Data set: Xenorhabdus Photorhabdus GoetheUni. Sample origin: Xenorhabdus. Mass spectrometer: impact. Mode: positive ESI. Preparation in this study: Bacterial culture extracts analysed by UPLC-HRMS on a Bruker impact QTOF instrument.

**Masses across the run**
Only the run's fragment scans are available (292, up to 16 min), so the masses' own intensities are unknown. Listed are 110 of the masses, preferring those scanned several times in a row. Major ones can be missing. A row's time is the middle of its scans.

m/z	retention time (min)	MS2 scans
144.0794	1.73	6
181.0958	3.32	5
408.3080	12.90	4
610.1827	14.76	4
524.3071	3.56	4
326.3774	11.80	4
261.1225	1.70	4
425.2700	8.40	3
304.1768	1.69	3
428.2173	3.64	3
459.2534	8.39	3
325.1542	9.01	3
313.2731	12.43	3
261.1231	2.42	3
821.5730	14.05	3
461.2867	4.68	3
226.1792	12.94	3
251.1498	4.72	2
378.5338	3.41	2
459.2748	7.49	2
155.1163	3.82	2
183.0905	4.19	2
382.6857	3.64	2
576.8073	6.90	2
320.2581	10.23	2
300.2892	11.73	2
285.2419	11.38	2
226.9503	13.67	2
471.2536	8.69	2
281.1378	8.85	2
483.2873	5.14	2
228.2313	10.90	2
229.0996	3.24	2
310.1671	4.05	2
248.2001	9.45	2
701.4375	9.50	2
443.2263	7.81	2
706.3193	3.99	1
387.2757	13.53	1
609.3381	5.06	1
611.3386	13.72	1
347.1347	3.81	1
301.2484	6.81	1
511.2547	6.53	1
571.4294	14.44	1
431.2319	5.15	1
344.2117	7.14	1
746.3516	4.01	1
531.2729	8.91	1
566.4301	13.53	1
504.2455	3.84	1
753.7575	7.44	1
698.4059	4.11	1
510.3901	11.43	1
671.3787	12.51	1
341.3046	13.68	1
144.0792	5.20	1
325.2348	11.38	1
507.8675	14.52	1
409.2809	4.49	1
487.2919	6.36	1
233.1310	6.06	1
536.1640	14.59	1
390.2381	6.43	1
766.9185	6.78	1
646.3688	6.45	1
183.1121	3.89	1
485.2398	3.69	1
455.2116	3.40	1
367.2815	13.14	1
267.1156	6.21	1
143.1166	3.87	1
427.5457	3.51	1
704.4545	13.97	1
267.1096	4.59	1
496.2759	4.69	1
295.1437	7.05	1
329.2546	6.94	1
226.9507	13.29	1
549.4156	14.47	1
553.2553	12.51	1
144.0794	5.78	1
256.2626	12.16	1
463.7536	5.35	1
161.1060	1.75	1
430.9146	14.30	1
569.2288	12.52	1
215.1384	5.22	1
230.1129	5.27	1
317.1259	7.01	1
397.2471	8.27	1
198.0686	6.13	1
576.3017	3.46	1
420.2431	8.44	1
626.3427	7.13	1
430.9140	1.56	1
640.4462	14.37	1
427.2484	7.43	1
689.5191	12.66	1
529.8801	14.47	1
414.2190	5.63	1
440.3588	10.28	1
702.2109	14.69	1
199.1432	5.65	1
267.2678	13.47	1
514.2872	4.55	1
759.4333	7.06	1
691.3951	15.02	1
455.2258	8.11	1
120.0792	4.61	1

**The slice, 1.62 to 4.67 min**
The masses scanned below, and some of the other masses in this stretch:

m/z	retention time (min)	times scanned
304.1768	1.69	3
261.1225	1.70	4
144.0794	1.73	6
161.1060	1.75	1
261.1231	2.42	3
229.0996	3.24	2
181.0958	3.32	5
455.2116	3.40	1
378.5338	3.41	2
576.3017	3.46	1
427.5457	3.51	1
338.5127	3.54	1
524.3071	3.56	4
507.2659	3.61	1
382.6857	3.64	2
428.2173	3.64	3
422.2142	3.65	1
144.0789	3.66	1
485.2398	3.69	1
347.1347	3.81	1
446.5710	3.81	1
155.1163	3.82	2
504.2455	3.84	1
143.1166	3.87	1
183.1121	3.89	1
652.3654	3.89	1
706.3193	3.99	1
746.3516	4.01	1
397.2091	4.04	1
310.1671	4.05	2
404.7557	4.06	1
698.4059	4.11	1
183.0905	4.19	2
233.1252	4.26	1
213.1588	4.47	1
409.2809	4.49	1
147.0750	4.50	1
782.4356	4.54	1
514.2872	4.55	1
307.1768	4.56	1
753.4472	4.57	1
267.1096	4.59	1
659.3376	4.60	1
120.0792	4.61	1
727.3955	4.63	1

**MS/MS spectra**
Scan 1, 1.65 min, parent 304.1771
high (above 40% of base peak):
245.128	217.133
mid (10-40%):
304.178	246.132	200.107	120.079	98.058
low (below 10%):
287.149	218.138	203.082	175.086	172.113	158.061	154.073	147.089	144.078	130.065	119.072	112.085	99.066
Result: Likely N=C(N)NCCCC1NC(=O)C(Cc2ccccc2)NC1=O or a close isomer (C15H21N5O2, [M+H]+).
Fragment ions:
- 287.149 C15H19N4O2+ loss of NH3
- 245.128 C14H17N2O2+ loss of CH5N3
- 217.133 C13H17N2O+ loss of C2H5N3O
- 203.082 C11H11N2O2+
- 175.086 C10H11N2O+
- 147.089 C9H11N2+
- 130.065 C9H8N+
- 120.079 C8H10N+
- 98.058 C5H8NO+

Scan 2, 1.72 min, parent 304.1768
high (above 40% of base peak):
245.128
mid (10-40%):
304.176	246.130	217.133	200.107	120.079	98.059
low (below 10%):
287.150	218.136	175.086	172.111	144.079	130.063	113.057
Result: Likely N=C(N)NCCCC1NC(=O)C(Cc2ccccc2)NC1=O or a close isomer (C15H21N5O2, [M+H]+). Class: Carboxylic acids and derivatives.
Fragment ions:
- 304.176 C15H22N5O2+ precursor
- 287.150 C15H19N4O2+ loss of NH3
- 245.128 C14H17N2O2+ loss of CH5N3
- 217.133 C13H17N2O+ loss of C2H5N3O
- 200.107 C13H14NO+
- 175.086 C10H11N2O+
- 172.111 C12H14N+
- 130.063 C9H8N+
- 120.079 C8H10N+
- 98.059 C5H8NO+

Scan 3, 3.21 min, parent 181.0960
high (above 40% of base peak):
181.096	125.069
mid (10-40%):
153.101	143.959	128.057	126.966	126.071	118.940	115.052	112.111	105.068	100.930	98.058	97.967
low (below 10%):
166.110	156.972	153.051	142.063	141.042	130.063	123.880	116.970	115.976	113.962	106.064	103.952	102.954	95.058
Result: Best ion formula, uncertain: C9H13N2O2+. Possibly formed in the source.
Fragment ions:
- 181.096 C9H13N2O2+ precursor
- 153.101 C8H13N2O+ loss of CO
- 125.069 C6H9N2O+ loss of C3H4O
- 106.064 C7H8N+ loss of C2H5NO2
- 105.068 C8H9+ loss of CH4N2O2
- 98.058 C5H8NO+ loss of C4H5NO
- 95.058 C5H7N2+ loss of C4H6O2

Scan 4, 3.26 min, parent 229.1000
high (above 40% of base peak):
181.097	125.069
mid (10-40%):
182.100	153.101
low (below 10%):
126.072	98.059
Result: [M+H]+ of C10H16N2O2S; a weak lead is cyclo(methionylpropyl), CSCCC1NC(=O)C2CCCN2C1=O or something close to it.
Fragment ions:
- 181.097 C9H13N2O2+ loss of CH4S
- 153.101 C8H13N2O+ loss of C2H4OS
- 125.069 C6H9N2O+
- 98.059 C5H8NO+

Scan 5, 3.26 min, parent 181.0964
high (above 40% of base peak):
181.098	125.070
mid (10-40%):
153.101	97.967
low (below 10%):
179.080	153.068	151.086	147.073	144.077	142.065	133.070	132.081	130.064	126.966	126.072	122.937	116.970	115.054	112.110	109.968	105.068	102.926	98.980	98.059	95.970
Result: Best ion formula, uncertain: C9H13N2O2+. This scan alone may not settle the call.
Fragment ions:
- 153.101 C8H13N2O+ loss of CO
- 125.070 C6H9N2O+ loss of C3H4O
- 105.068 C8H9+ loss of CH4N2O2
- 98.059 C5H8NO+ loss of C4H5NO

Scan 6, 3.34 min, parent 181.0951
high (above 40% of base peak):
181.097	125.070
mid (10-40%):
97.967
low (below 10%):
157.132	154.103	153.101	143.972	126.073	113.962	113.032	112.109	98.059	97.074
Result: Best ion formula, uncertain: C9H13N2O2+. This scan alone may not settle the call.
Fragment ions:
- 181.097 C9H13N2O2+ precursor
- 153.101 C8H13N2O+ loss of CO
- 125.070 C6H9N2O+ loss of C3H4O
- 97.074 C5H9N2+ loss of C4H4O2

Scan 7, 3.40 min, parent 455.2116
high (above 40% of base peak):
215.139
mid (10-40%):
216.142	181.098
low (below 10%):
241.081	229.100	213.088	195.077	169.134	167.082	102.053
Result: Composition C20H31N4O8+; not identified further.
Fragment ions:
- 181.098 C14H13+
- 169.134 C9H17N2O+
- 167.082 C8H11N2O2+
- 102.053 C4H8NO2+

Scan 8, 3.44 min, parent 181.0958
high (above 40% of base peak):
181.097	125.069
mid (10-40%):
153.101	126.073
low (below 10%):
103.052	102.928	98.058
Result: Best ion formula, uncertain: C9H13N2O2+. This scan alone may not settle the call.
Fragment ions:
- 181.097 C9H13N2O2+ precursor
- 153.101 C8H13N2O+ loss of CO
- 125.069 C6H9N2O+ loss of C3H4O
- 98.058 C5H8NO+ loss of C4H5NO

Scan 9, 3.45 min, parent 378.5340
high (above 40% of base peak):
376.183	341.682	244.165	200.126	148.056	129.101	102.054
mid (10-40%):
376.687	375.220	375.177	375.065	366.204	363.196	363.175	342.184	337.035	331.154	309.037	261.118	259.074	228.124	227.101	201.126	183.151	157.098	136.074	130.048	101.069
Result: Fragments with one fitting formula: 102.054 C4H8NO2+, 101.069 C4H9N2O+.

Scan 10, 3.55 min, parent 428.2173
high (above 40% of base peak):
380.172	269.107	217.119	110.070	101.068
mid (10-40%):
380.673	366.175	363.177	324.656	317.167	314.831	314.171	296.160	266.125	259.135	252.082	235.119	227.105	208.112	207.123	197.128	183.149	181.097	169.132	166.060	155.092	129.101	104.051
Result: Fragments with one fitting formula: 101.068 C4H9N2O+.

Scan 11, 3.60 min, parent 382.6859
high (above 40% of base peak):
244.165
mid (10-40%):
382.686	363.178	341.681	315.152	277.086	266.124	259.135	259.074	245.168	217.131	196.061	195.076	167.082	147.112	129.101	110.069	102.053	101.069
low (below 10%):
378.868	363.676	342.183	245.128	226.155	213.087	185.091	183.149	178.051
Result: Fragments with one fitting formula: 102.053 C4H8NO2+, 101.069 C4H9N2O+.

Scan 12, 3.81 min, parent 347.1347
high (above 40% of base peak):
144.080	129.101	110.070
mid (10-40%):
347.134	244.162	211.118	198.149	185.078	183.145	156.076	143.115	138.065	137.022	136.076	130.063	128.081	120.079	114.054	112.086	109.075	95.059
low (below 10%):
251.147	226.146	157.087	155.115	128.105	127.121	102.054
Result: Fragments with one fitting formula: 127.121 C7H15N2+, 102.054 C4H8NO2+. Formula candidates: C14H24N2O6P+, score 0.13.

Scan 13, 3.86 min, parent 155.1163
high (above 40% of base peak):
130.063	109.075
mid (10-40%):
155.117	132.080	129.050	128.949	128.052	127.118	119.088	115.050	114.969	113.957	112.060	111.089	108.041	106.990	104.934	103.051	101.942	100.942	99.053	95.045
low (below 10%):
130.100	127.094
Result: Best ion formula, uncertain: C8H15N2O+. This scan alone may not settle the call. Much of the strong signal is not assigned to this ion.

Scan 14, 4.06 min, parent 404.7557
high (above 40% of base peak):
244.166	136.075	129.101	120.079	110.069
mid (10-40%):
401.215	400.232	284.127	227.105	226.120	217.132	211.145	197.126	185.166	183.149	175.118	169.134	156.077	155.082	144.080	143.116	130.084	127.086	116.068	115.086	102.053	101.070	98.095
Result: Fragments with one fitting formula: 116.068 C5H10NO2+, 115.086 C5H11N2O+, 102.053 C4H8NO2+, 101.070 C4H9N2O+, 98.095 C6H12N+.

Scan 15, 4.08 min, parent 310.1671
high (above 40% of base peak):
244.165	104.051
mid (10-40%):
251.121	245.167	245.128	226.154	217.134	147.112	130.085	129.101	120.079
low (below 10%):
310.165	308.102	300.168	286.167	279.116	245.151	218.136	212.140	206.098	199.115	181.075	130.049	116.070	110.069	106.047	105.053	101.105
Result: Fragments with one fitting formula: 116.070 C5H10NO2+, 101.105 C5H13N2+.

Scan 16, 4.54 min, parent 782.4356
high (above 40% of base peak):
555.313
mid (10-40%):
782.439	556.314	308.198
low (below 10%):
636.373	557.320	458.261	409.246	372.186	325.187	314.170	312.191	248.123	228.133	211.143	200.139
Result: [M+H]+ of C35H59N9O11; a weak lead is CCC(C)C(NC(=O)C(N)CC(N)=O)C(=O)N1CCCC1C(=O)N1CCCC1C(=O)NC(CC(C)C)C(=O)NC(C(=O)NC(CCC(N)=O)C(=O)O)C(C)O or something close to it.
Structure candidates for C35H59N9O11 [M+H]+, most likely first:
- CCC(C)C(NC(=O)C(N)CC(N)=O)C(=O)N1CCCC1C(=O)N1CCCC1C(=O)NC(CC(C)C)C(=O)NC(C(=O)NC(CCC(N)=O)C(=O)O)C(C)O (0.26)
- not listed (0.74)
Fragment ions:
- 782.439 C35H60N9O11+ precursor
- 228.133 C10H18N3O3+
- 211.143 C11H19N2O2+

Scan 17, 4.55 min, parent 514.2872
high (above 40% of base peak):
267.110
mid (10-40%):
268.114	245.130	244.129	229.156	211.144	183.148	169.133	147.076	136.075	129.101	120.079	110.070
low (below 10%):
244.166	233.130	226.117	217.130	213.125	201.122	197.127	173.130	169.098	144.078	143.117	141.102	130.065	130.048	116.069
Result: Best ion formula, uncertain: C23H40N5O8+. This ion alone may not settle the call.
Fragment ions:
- 267.110 C16H15N2O2+
- 245.130 C19H17+
- 233.130 C18H17+
- 229.156 C16H21O+
- 226.117 C10H16N3O3+
- 213.125 C15H17O+
- 201.122 C9H17N2O3+
- 197.127 C10H17N2O2+
- 183.148 C10H19N2O+
- 173.130 C13H17+
- 169.133 C9H17N2O+
- 169.098 C13H13+
- 147.076 C5H11N2O3+
- 143.117 C7H15N2O+
- 141.102 C7H13N2O+
- 136.075 C8H10NO+
- 130.065 C9H8N+
- 130.048 C5H8NO3+
- 129.101 C6H13N2O+
- 120.079 C8H10N+
- 116.069 C5H10NO2+
- 110.070 C5H8N3+

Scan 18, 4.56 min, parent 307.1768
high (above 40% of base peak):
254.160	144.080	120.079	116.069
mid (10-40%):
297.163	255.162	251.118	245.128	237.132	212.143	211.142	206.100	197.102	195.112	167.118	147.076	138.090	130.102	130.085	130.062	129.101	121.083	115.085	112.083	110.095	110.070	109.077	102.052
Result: Fragments with one fitting formula: 116.069 C5H10NO2+, 115.085 C5H11N2O+, 102.052 C4H8NO2+.

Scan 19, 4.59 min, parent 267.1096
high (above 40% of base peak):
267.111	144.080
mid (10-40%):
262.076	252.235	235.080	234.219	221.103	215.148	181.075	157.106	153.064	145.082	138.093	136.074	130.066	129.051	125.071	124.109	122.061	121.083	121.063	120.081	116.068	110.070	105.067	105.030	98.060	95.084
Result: Losses from the precursor: CH4O to 235.080, CH2O2 to 221.103. Fragments with one fitting formula: 116.068 C5H10NO2+.

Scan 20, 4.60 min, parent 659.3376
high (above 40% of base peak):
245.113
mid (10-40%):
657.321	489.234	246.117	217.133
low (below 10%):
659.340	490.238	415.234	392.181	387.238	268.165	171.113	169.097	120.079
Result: Likely CC(NC(=O)C(N)C(C)C)C(=O)N1CCCC1C(=O)NC(Cc1ccccc1)C(=O)N1CCCC1C(=O)NC(CCC(=O)O)C(=O)O or a close isomer (C32H46N6O9, [M+H]+). Class: Carboxylic acids and derivatives.
Fragment ions:
- 659.340 C32H47N6O9+ precursor
- 217.133 C13H17N2O+

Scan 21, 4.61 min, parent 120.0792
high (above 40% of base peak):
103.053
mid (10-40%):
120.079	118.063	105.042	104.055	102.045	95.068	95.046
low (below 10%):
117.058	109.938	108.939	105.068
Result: Composition C8H10N+; not identified further.
Fragment ions:
- 120.079 C8H10N+ precursor
- 103.053 C8H7+ loss of NH3

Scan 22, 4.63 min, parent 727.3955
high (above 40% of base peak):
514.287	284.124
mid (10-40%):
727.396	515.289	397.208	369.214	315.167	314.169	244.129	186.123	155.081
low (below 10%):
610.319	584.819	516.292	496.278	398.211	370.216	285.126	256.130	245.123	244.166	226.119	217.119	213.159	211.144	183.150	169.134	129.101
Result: Best ion formula, uncertain: C32H55N8O11+.
Fragment ions:
- 727.396 C32H55N8O11+ precursor
- 244.166 C16H22NO+
- 226.119 C15H16NO+
- 213.159 C11H21N2O2+
- 155.081 C7H11N2O2+
- 129.101 C6H13N2O+

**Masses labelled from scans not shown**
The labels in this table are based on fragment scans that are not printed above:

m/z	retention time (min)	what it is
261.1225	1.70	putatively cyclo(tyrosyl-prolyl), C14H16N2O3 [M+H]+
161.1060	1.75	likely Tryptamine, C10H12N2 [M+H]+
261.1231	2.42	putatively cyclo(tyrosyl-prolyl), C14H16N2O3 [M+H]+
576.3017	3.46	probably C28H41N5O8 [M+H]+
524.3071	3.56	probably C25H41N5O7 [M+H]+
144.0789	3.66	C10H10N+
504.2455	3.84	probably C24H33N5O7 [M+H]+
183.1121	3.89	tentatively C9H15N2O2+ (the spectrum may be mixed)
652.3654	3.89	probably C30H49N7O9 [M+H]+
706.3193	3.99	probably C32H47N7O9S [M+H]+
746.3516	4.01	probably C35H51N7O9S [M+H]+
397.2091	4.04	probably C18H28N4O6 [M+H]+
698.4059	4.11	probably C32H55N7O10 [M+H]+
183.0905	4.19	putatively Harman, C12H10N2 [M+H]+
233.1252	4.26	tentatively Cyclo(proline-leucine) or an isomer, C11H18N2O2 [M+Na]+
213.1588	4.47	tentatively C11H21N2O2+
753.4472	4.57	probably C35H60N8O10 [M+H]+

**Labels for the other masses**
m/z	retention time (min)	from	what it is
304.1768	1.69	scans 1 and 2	likely N=C(N)NCCCC1NC(=O)C(Cc2ccccc2)NC1=O or an isomer, C15H21N5O2 [M+H]+
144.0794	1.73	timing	probably [M+H-NH3]+ of the molecule that gives 161.1060 (likely Tryptamine)
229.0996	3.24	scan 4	tentatively cyclo(methionylpropyl) or an isomer, C10H16N2O2S [M+H]+
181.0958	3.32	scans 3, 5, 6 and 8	tentatively C9H13N2O2+
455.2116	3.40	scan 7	C20H31N4O8+
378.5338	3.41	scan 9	no label
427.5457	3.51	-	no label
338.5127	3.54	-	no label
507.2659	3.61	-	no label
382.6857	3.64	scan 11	no label
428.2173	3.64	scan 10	no label
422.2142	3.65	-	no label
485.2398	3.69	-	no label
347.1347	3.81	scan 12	no label
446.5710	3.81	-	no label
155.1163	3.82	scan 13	tentatively C8H15N2O+ (the spectrum may be mixed)
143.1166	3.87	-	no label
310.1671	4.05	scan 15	no label
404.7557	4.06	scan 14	no label
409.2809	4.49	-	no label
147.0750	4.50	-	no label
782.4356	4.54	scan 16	tentatively CCC(C)C(NC(=O)C(N)CC(N)=O)C(=O)N1CCCC1C(=O)N1CCCC1C(=O)NC(CC(C)C)C(=O)NC(C(=O)NC(CCC(N)=O)C(=O)O)C(C)O or an isomer, C35H59N9O11 [M+H]+
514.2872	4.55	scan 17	tentatively C23H40N5O8+
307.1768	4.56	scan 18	no label
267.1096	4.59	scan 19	no label
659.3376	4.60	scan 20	likely CC(NC(=O)C(N)C(C)C)C(=O)N1CCCC1C(=O)NC(Cc1ccccc1)C(=O)N1CCCC1C(=O)NC(CCC(=O)O)C(=O)O or an isomer, C32H46N6O9 [M+H]+
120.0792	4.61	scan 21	C8H10N+
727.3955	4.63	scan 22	tentatively C32H55N8O11+

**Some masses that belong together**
- At 1.75 min, 2 masses probably come from one molecule, likely Tryptamine (C10H12N2): 161.1060 [M+H]+ and 144.0794 [M+H-NH3]+.